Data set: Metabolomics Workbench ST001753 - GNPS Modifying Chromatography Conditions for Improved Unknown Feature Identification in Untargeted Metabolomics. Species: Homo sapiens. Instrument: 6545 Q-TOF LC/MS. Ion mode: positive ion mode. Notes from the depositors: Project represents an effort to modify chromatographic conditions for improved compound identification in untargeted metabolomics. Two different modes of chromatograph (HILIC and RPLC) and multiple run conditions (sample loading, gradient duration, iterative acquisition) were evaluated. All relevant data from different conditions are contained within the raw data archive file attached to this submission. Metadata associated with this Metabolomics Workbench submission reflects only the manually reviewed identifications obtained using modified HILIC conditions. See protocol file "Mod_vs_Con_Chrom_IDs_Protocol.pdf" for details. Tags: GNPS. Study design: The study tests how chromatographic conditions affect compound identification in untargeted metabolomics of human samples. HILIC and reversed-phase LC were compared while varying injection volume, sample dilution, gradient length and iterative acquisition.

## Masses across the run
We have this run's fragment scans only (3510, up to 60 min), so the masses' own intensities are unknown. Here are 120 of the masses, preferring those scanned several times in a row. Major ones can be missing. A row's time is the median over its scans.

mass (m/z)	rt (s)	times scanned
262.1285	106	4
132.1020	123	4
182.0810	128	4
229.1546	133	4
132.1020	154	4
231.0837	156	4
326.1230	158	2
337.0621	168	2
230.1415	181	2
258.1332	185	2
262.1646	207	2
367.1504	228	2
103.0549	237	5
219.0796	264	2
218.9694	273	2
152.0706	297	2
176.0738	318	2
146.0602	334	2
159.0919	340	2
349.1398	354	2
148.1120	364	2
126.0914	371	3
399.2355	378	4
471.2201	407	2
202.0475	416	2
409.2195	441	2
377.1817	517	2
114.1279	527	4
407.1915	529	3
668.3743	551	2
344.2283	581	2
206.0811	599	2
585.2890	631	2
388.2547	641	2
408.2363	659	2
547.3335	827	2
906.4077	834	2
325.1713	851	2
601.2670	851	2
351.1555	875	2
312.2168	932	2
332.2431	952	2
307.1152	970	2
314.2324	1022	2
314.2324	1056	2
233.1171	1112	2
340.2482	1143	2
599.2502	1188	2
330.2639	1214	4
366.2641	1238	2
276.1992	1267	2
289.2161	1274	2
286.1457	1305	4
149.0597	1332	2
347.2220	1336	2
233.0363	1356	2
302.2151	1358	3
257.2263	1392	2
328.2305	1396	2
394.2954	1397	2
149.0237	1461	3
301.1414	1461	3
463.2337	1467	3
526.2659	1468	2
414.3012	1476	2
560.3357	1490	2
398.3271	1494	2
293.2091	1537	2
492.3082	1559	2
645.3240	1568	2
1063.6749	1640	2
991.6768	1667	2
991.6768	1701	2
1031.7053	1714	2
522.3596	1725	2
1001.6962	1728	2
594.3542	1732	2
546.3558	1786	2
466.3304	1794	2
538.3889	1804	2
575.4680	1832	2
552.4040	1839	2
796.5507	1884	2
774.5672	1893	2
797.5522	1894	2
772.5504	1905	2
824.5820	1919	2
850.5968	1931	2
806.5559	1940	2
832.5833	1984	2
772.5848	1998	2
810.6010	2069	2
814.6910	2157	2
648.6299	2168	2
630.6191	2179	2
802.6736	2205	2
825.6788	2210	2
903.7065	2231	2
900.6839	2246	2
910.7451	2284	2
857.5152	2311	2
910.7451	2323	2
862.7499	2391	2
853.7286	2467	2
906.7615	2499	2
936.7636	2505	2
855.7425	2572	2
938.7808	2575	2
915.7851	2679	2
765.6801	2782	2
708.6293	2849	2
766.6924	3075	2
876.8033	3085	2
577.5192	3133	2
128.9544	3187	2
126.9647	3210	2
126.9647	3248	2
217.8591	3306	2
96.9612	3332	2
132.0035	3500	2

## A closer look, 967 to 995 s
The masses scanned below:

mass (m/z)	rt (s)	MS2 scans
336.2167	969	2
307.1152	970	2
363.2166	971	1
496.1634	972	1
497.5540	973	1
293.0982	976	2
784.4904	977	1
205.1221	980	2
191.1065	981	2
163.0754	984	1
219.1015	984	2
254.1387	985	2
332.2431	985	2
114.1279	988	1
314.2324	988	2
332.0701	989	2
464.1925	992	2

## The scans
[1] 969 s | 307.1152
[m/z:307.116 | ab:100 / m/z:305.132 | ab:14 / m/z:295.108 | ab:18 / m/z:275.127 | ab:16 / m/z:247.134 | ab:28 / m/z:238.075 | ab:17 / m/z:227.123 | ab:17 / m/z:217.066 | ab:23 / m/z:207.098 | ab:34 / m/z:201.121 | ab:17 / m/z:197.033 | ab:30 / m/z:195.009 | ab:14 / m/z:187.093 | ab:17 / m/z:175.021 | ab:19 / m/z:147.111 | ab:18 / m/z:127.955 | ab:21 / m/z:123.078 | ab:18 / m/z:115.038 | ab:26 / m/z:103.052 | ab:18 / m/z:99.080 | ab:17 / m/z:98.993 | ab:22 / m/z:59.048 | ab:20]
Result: Ion formula probably C14H20NaO6+.

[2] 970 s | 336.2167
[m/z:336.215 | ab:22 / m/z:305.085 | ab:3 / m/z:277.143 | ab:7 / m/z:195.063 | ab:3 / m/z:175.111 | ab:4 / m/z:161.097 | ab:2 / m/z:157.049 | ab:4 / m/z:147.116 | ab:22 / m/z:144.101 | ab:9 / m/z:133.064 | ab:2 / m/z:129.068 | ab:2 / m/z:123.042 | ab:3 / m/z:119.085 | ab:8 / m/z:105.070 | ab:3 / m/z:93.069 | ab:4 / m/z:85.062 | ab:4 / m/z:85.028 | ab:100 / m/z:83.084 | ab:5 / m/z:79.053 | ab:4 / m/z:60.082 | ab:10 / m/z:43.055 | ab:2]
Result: Ion formula C19H30NO4+; adduct and structure open. Estimated probability 1.00.
Peak assignments: m/z 60.082 C3H10N+; m/z 79.053 C6H7+; m/z 83.084 C6H11+; m/z 85.028 C4H5O2+; m/z 119.085 C9H11+; m/z 144.101 C7H14NO2+; m/z 147.116 C11H15+; m/z 157.049 C7H9O4+; m/z 175.111 C12H15O+; m/z 277.143 C16H21O4+ (C3H9N lost); m/z 336.215 C19H30NO4+ (precursor)

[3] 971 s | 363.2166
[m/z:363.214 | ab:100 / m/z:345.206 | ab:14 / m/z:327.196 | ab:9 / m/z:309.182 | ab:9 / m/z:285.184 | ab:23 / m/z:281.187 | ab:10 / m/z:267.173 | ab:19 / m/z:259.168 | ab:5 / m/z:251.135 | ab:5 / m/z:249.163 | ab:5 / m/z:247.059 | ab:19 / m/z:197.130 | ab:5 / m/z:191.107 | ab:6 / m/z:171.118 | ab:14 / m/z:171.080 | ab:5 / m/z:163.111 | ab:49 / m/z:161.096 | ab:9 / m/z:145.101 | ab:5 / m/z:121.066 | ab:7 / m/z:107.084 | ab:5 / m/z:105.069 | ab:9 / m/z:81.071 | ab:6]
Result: Ion C21H31O5+, likely [M+H]+ of C21H30O5; structure open. Estimated probability 0.92.
Peak assignments: m/z 81.071 C6H9+; m/z 105.069 C8H9+; m/z 145.101 C11H13+; m/z 161.096 C11H13O+; m/z 163.111 C11H15O+; m/z 171.080 C12H11O+; m/z 171.118 C13H15+; m/z 191.107 C12H15O2+; m/z 249.163 C19H21+; m/z 259.168 C17H23O2+; m/z 267.173 C19H23O+; m/z 285.184 C19H25O2+ (C2H6O3 lost); m/z 327.196 C21H27O3+ (2 H2O lost); m/z 345.206 C21H29O4+ (H2O lost); m/z 363.214 C21H31O5+ (precursor)
Candidates for C21H30O5 [M+H]+, with the chance of each: CC12CCC(=O)C=C1CCC1C2C(=O)CC2(C)C1CCC2(O)C(O)CO 0.29; CC(=O)C1(O)CCC2C3CC(O)C4=CC(=O)CCC4(C)C3C(O)CC21C 0.08; CC(=O)C1(O)CCC2C3C(O)C(=O)C4=CC(O)CCC4(C)C3CCC21C 0.04; other 0.59

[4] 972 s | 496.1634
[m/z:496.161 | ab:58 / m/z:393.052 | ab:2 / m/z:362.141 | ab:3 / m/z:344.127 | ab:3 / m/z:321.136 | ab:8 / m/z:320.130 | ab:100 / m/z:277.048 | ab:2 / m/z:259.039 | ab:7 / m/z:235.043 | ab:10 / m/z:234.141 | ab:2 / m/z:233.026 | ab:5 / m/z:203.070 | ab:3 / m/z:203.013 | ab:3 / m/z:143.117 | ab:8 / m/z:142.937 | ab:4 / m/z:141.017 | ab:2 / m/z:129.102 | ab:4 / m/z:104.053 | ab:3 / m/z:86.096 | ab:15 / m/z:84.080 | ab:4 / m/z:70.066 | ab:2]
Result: Mass differences fit C6H8O6 to 320.130. Low-mass fragments fit 86.096 C5H12N+. Often a marker: 86.096 (leucine or isoleucine immonium); isomers are possible.

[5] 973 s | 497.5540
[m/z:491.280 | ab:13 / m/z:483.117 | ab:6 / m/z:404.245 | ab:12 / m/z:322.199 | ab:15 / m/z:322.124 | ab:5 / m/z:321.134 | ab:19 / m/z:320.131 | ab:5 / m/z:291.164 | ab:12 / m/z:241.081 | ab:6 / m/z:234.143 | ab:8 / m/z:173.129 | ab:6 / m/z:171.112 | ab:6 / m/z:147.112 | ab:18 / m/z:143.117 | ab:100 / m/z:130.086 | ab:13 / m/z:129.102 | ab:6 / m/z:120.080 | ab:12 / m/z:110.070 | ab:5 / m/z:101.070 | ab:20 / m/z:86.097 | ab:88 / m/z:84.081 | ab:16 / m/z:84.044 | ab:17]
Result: Low-mass fragments fit 147.112 C6H15N2O2+, 120.080 C8H10N+, 101.070 C4H9N2O+, 86.097 C5H12N+, 84.081 C5H10N+, 84.044 C4H6NO+. Often a marker: 86.097 (leucine or isoleucine immonium), 84.081 (lysine or pipecolate immonium), 84.044 (glutamate or glutamine fragment); isomers are possible.

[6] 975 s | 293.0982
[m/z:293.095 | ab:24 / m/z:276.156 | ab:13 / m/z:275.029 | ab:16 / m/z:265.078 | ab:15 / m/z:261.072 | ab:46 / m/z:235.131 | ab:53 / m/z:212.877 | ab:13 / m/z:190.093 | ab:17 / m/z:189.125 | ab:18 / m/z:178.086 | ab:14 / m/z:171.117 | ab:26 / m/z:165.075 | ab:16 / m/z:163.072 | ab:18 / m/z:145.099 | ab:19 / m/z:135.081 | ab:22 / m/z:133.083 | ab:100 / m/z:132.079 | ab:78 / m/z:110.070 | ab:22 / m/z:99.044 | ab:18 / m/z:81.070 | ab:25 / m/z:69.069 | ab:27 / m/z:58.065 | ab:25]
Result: Mass differences fit CH4O to 261.072. Low-mass fragments fit 135.081 C9H11O+, 110.070 C5H8N3+, 81.070 C6H9+, 69.069 C5H9+, 58.065 C3H8N+. Often a marker: 110.070 (histidine immonium); isomers are possible.

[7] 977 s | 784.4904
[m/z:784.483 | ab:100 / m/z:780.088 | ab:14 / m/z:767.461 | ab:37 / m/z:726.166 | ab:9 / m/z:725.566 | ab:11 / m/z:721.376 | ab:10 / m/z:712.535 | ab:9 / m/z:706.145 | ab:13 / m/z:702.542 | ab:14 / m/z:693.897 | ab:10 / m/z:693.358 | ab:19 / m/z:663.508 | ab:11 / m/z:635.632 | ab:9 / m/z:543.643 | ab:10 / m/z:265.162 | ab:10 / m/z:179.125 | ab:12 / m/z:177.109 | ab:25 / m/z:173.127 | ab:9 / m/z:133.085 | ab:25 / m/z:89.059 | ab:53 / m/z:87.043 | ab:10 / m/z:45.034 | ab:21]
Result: Likely HO-PEG17-OH, OCCOCCOCCOCCOCCOCCOCCOCCOCCOCCOCCOCCOCCOCCOCCOCCOCCO (C34H70O18, [M+NH4]+).

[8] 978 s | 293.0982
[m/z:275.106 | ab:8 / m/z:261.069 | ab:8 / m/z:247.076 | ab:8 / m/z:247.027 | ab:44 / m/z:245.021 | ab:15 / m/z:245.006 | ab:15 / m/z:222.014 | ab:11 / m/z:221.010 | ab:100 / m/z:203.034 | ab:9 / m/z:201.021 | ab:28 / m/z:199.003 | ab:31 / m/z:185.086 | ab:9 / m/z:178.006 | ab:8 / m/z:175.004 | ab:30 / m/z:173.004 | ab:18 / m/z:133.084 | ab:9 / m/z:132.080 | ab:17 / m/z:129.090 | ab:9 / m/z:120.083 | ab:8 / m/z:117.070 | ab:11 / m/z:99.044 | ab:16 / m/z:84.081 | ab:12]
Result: Low-mass fragments fit 117.070 C9H9+, 84.081 C5H10N+.

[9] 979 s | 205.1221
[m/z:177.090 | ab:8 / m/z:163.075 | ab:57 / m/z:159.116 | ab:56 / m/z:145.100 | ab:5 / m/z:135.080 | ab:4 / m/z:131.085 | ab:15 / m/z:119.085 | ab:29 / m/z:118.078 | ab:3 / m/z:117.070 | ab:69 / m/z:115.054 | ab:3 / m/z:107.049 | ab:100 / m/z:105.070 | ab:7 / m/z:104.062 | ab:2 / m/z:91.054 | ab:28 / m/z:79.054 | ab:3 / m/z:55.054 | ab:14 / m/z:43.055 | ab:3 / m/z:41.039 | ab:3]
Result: Ion formula C13H17O2+; adduct and structure open. Estimated probability 1.00. Likely class: Phenylpropanoic acids.
Peak assignments: m/z 55.054 C4H7+; m/z 91.054 C7H7+; m/z 105.070 C8H9+; m/z 107.049 C7H7O+ (C6H10O lost); m/z 117.070 C9H9+ (C4H8O2 lost); m/z 119.085 C9H11+ (C4H6O2 lost); m/z 131.085 C10H11+ (C3H6O2 lost); m/z 135.080 C9H11O+ (C4H6O lost); m/z 145.100 C11H13+ (C2H4O2 lost); m/z 159.116 C12H15+ (CH2O2 lost); m/z 163.075 C10H11O2+ (C3H6 lost); m/z 177.090 C11H13O2+ (C2H4 lost)

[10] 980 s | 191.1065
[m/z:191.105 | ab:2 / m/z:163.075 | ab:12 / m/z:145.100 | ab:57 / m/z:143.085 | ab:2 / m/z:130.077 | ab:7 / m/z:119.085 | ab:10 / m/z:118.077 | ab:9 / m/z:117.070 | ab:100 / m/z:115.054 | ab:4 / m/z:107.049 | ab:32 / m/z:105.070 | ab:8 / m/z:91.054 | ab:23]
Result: Ion formula C12H15O2+; adduct and structure open. Possibly formed in the source. Estimated probability 1.00.
Peak assignments: m/z 91.054 C7H7+; m/z 105.070 C8H9+ (C4H6O2 lost); m/z 107.049 C7H7O+ (C5H8O lost); m/z 115.054 C9H7+ (C3H8O2 lost); m/z 117.070 C9H9+ (C3H6O2 lost); m/z 119.085 C9H11+ (C3H4O2 lost); m/z 145.100 C11H13+ (CH2O2 lost); m/z 163.075 C10H11O2+ (C2H4 lost); m/z 191.105 C12H15O2+ (precursor)

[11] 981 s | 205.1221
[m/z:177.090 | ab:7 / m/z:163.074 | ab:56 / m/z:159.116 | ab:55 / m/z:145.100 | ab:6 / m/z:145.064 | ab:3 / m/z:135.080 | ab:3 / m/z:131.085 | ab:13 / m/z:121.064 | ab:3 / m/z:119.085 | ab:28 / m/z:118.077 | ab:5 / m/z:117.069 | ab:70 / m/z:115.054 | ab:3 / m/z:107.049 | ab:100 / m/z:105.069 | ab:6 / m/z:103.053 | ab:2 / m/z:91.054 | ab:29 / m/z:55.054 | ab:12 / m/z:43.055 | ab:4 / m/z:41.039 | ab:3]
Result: Ion formula C13H17O2+; adduct and structure open. Estimated probability 1.00.
Peak assignments: m/z 43.055 C3H7+; m/z 55.054 C4H7+; m/z 91.054 C7H7+; m/z 105.069 C8H9+; m/z 107.049 C7H7O+ (C6H10O lost); m/z 117.069 C9H9+ (C4H8O2 lost); m/z 119.085 C9H11+ (C4H6O2 lost); m/z 131.085 C10H11+ (C3H6O2 lost); m/z 145.100 C11H13+ (C2H4O2 lost); m/z 159.116 C12H15+ (CH2O2 lost); m/z 163.074 C10H11O2+ (C3H6 lost); m/z 177.090 C11H13O2+ (C2H4 lost)

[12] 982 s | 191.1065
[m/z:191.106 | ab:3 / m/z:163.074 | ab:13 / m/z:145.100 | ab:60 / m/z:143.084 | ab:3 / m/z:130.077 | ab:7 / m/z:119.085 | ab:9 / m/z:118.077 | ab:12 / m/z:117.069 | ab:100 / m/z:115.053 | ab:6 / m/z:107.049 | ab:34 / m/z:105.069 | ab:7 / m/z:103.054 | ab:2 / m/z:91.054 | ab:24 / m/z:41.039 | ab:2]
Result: Ion formula C12H15O2+; adduct and structure open. Possibly formed in the source. Estimated probability 1.00.
Peak assignments: m/z 91.054 C7H7+; m/z 105.069 C8H9+ (C4H6O2 lost); m/z 107.049 C7H7O+ (C5H8O lost); m/z 115.053 C9H7+ (C3H8O2 lost); m/z 117.069 C9H9+ (C3H6O2 lost); m/z 118.077 C9H10+•; m/z 119.085 C9H11+ (C3H4O2 lost); m/z 145.100 C11H13+ (CH2O2 lost); m/z 163.074 C10H11O2+ (C2H4 lost); m/z 191.106 C12H15O2+ (precursor)

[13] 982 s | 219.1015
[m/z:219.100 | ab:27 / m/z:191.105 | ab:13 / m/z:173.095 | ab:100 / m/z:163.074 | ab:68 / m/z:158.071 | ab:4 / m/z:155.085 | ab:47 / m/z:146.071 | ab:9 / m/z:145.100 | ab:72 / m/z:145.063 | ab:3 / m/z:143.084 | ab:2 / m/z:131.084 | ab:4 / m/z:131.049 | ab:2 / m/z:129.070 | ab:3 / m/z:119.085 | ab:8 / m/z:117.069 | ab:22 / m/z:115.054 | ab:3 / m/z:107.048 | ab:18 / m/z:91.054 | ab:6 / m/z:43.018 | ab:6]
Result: Ion formula C13H15O3+; adduct and structure open. Estimated probability 1.00. Likely class: Phenylpropanoic acids.
Peak assignments: m/z 43.018 C2H3O+; m/z 91.054 C7H7+; m/z 107.048 C7H7O+; m/z 117.069 C9H9+; m/z 119.085 C9H11+; m/z 145.100 C11H13+ (C2H2O3 lost); m/z 155.085 C12H11+ (CH2O2 + H2O lost); m/z 163.074 C10H11O2+ (C3H4O lost); m/z 173.095 C12H13O+ (CH2O2 lost); m/z 219.100 C13H15O3+ (precursor)

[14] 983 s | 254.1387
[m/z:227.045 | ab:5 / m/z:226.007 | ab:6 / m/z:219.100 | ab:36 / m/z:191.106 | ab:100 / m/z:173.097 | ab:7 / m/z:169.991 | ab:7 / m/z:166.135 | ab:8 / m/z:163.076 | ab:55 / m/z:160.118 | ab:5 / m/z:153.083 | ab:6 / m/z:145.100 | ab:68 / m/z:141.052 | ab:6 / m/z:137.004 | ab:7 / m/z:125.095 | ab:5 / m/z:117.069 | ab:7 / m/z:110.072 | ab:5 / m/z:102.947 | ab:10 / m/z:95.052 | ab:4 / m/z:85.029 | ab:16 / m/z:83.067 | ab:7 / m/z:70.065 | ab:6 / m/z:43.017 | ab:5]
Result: C13H16O4, seen as [M+NH4]+; assigned to Ibuprofen carboxy acid, CC(Cc1ccc(C(C)C(=O)O)cc1)C(=O)O. Estimated probability 0.94.
Peak assignments: m/z 43.017 C2H3O+; m/z 85.029 C4H5O2+; m/z 117.069 C9H9+; m/z 125.095 C8H13O+; m/z 145.100 C11H13+; m/z 163.076 C10H11O2+ (C3H9NO2 lost); m/z 191.106 C12H15O2+ (CH5NO2 lost); m/z 219.100 C13H15O3+ (H2O + NH3 lost)
Candidates for C13H16O4 [M+NH4]+, with the chance of each: Ibuprofen carboxy acid, CC(Cc1ccc(C(C)C(=O)O)cc1)C(=O)O 0.94; other 0.06

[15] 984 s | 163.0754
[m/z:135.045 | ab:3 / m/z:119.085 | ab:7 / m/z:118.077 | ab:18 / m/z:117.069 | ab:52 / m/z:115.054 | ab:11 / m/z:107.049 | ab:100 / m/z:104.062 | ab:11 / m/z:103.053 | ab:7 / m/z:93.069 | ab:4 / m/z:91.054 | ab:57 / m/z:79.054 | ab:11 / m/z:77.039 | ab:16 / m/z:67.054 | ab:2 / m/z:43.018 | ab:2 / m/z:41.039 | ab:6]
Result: Ion formula C10H11O2+; adduct and structure open. Possibly formed in the source. Estimated probability 1.00.
Peak assignments: m/z 41.039 C3H5+; m/z 77.039 C6H5+ (C4H6O2 lost); m/z 79.054 C6H7+ (C4H4O2 lost); m/z 91.054 C7H7+ (C3H4O2 lost); m/z 93.069 C7H9+ (C3H2O2 lost); m/z 103.053 C8H7+ (C2H4O2 lost); m/z 104.062 C8H8+•; m/z 107.049 C7H7O+ (C3H4O lost); m/z 115.054 C9H7+ (CH4O2 lost); m/z 117.069 C9H9+ (CH2O2 lost); m/z 118.077 C9H10+•; m/z 119.085 C9H11+ (CO2 lost)

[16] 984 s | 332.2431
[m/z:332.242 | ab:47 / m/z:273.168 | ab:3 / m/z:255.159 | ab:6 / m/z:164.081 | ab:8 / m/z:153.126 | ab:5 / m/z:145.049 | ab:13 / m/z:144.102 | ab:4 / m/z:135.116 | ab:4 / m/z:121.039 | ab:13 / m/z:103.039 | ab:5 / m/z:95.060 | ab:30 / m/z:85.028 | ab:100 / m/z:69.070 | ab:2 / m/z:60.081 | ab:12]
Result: acylcarnitine; CAR 10:0;O; C17H33NO5; [M+H]+. Only the carbons, unsaturation and extra oxygens of the chain are known.
Peak assignments: m/z 60.081 C3H10N+; m/z 85.028 C4H5O2+; m/z 103.039 C4H7O3+; m/z 144.102 C7H14NO2+; m/z 145.049 C6H9O4+; m/z 153.126 C10H17O+; m/z 255.159 C14H23O4+; m/z 332.242 C17H34NO5+ (precursor)

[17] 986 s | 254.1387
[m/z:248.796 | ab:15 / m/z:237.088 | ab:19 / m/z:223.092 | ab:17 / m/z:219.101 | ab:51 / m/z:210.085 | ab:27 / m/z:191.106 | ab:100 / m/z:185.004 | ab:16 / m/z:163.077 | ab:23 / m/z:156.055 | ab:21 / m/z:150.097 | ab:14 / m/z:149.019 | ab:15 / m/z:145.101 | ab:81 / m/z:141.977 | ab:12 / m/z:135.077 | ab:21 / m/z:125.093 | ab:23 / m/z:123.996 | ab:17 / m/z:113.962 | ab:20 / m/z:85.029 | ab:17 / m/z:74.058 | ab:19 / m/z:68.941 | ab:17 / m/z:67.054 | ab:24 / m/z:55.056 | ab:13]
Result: Ion formula C13H20NO4+; adduct and structure open.

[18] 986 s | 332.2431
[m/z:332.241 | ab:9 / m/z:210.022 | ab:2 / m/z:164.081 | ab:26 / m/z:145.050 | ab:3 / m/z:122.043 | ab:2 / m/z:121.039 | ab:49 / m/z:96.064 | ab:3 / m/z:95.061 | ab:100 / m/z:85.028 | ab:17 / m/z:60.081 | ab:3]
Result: Ion formula C17H34NO5+; adduct and structure open. This scan alone may not settle the call. Some main peaks are unassigned, so the spectrum may be mixed.

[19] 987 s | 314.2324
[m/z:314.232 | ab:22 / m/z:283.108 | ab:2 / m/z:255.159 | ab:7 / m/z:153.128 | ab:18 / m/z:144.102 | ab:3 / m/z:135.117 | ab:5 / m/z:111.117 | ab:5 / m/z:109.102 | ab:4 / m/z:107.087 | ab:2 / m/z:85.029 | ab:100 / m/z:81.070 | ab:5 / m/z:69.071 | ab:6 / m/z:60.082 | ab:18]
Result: Elutes with scan 16, and together they fit one molecule, C17H33NO5, as [M+H]+ there and [M+H-H2O]+ here. Going by this scan only: Lipid: CAR 10:1 (C17H31NO4, [M+H]+).
Peak assignments: m/z 69.071 C5H9+; m/z 81.070 C6H9+; m/z 85.029 C4H5O2+; m/z 111.117 C8H15+; m/z 135.117 C10H15+; m/z 153.128 C10H17O+; m/z 255.159 C14H23O4+ (C3H9N lost); m/z 314.232 C17H32NO4+ (precursor)

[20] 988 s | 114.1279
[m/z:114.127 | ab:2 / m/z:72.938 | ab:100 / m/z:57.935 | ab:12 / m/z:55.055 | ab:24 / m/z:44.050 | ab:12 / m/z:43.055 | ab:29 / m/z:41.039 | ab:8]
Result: Ion formula probably C7H16N+. This spectrum alone may not be enough to confirm it. Some main peaks are unassigned, so the spectrum may be mixed.

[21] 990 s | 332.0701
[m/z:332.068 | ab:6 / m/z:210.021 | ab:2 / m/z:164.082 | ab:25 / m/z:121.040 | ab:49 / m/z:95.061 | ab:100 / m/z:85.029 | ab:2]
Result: C15H13N3O4S, seen as [M+H]+. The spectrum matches Piroxicam, C1(O)=C(C(=O)Nc2ccccn2)N(C)S(=O)(=O)c2ccccc21 (MSI level 2). Could also be COC(=O)Nc1nc2ccc(S(=O)(=O)c3ccccc3)cc2[nH]1.
Peak assignments: m/z 95.061 C5H7N2+; m/z 121.040 C6H5N2O+; m/z 164.082 C8H10N3O+; m/z 210.021 C9H8NO3S+; m/z 332.068 C15H14N3O4S+ (precursor)

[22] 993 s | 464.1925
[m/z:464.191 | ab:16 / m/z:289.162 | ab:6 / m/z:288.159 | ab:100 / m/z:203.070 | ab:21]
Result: Ion C23H30NO9+, likely [M+H]+ of C23H29NO9; structure open. Estimated probability 0.96.
Peak assignments: m/z 203.070 C12H11O3+; m/z 288.159 C17H22NO3+; m/z 464.191 C23H30NO9+ (precursor)
Candidates for C23H29NO9 [M+H]+, with the chance of each: COc1cc(C=CC=CC(=O)N2CCCCC2)ccc1OC1OC(C(=O)O)C(O)C(O)C1O (in silico) 0.20; other 0.80

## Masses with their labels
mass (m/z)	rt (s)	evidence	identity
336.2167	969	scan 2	C19H30NO4+
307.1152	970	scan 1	tentatively C14H20NaO6+
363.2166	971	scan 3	probably C21H30O5 [M+H]+
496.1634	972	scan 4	no label
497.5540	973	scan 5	no label
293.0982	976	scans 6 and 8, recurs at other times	no label (perhaps background, or a peak's tail)
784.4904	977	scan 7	likely HO-PEG17-OH, C34H70O18 [M+NH4]+, usually a lab contaminant
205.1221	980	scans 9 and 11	C13H17O2+
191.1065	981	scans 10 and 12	C12H15O2+
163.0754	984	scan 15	C10H11O2+
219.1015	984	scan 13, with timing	probably [M+H-H2O]+ of the molecule that gives 254.1387 (Ibuprofen carboxy acid)
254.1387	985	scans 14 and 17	Ibuprofen carboxy acid, C13H16O4 [M+NH4]+
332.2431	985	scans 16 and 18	CAR 10:0;O, C17H33NO5 [M+H]+
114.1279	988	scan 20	tentatively C7H16N+ (the spectrum may be mixed)
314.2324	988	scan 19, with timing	CAR 10:1, C17H31NO4 [M+H]+, though it may just be [M+H-H2O]+ of the molecule that gives 332.2431 (CAR 10:0;O)
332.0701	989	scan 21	putatively Piroxicam or an isomer, C15H13N3O4S [M+H]+
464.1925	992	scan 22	probably C23H29NO9 [M+H]+

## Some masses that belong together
- At 985 s, 2 masses probably come from one molecule, Ibuprofen carboxy acid (C13H16O4): 254.1387 [M+NH4]+ and 219.1015 [M+H-H2O]+.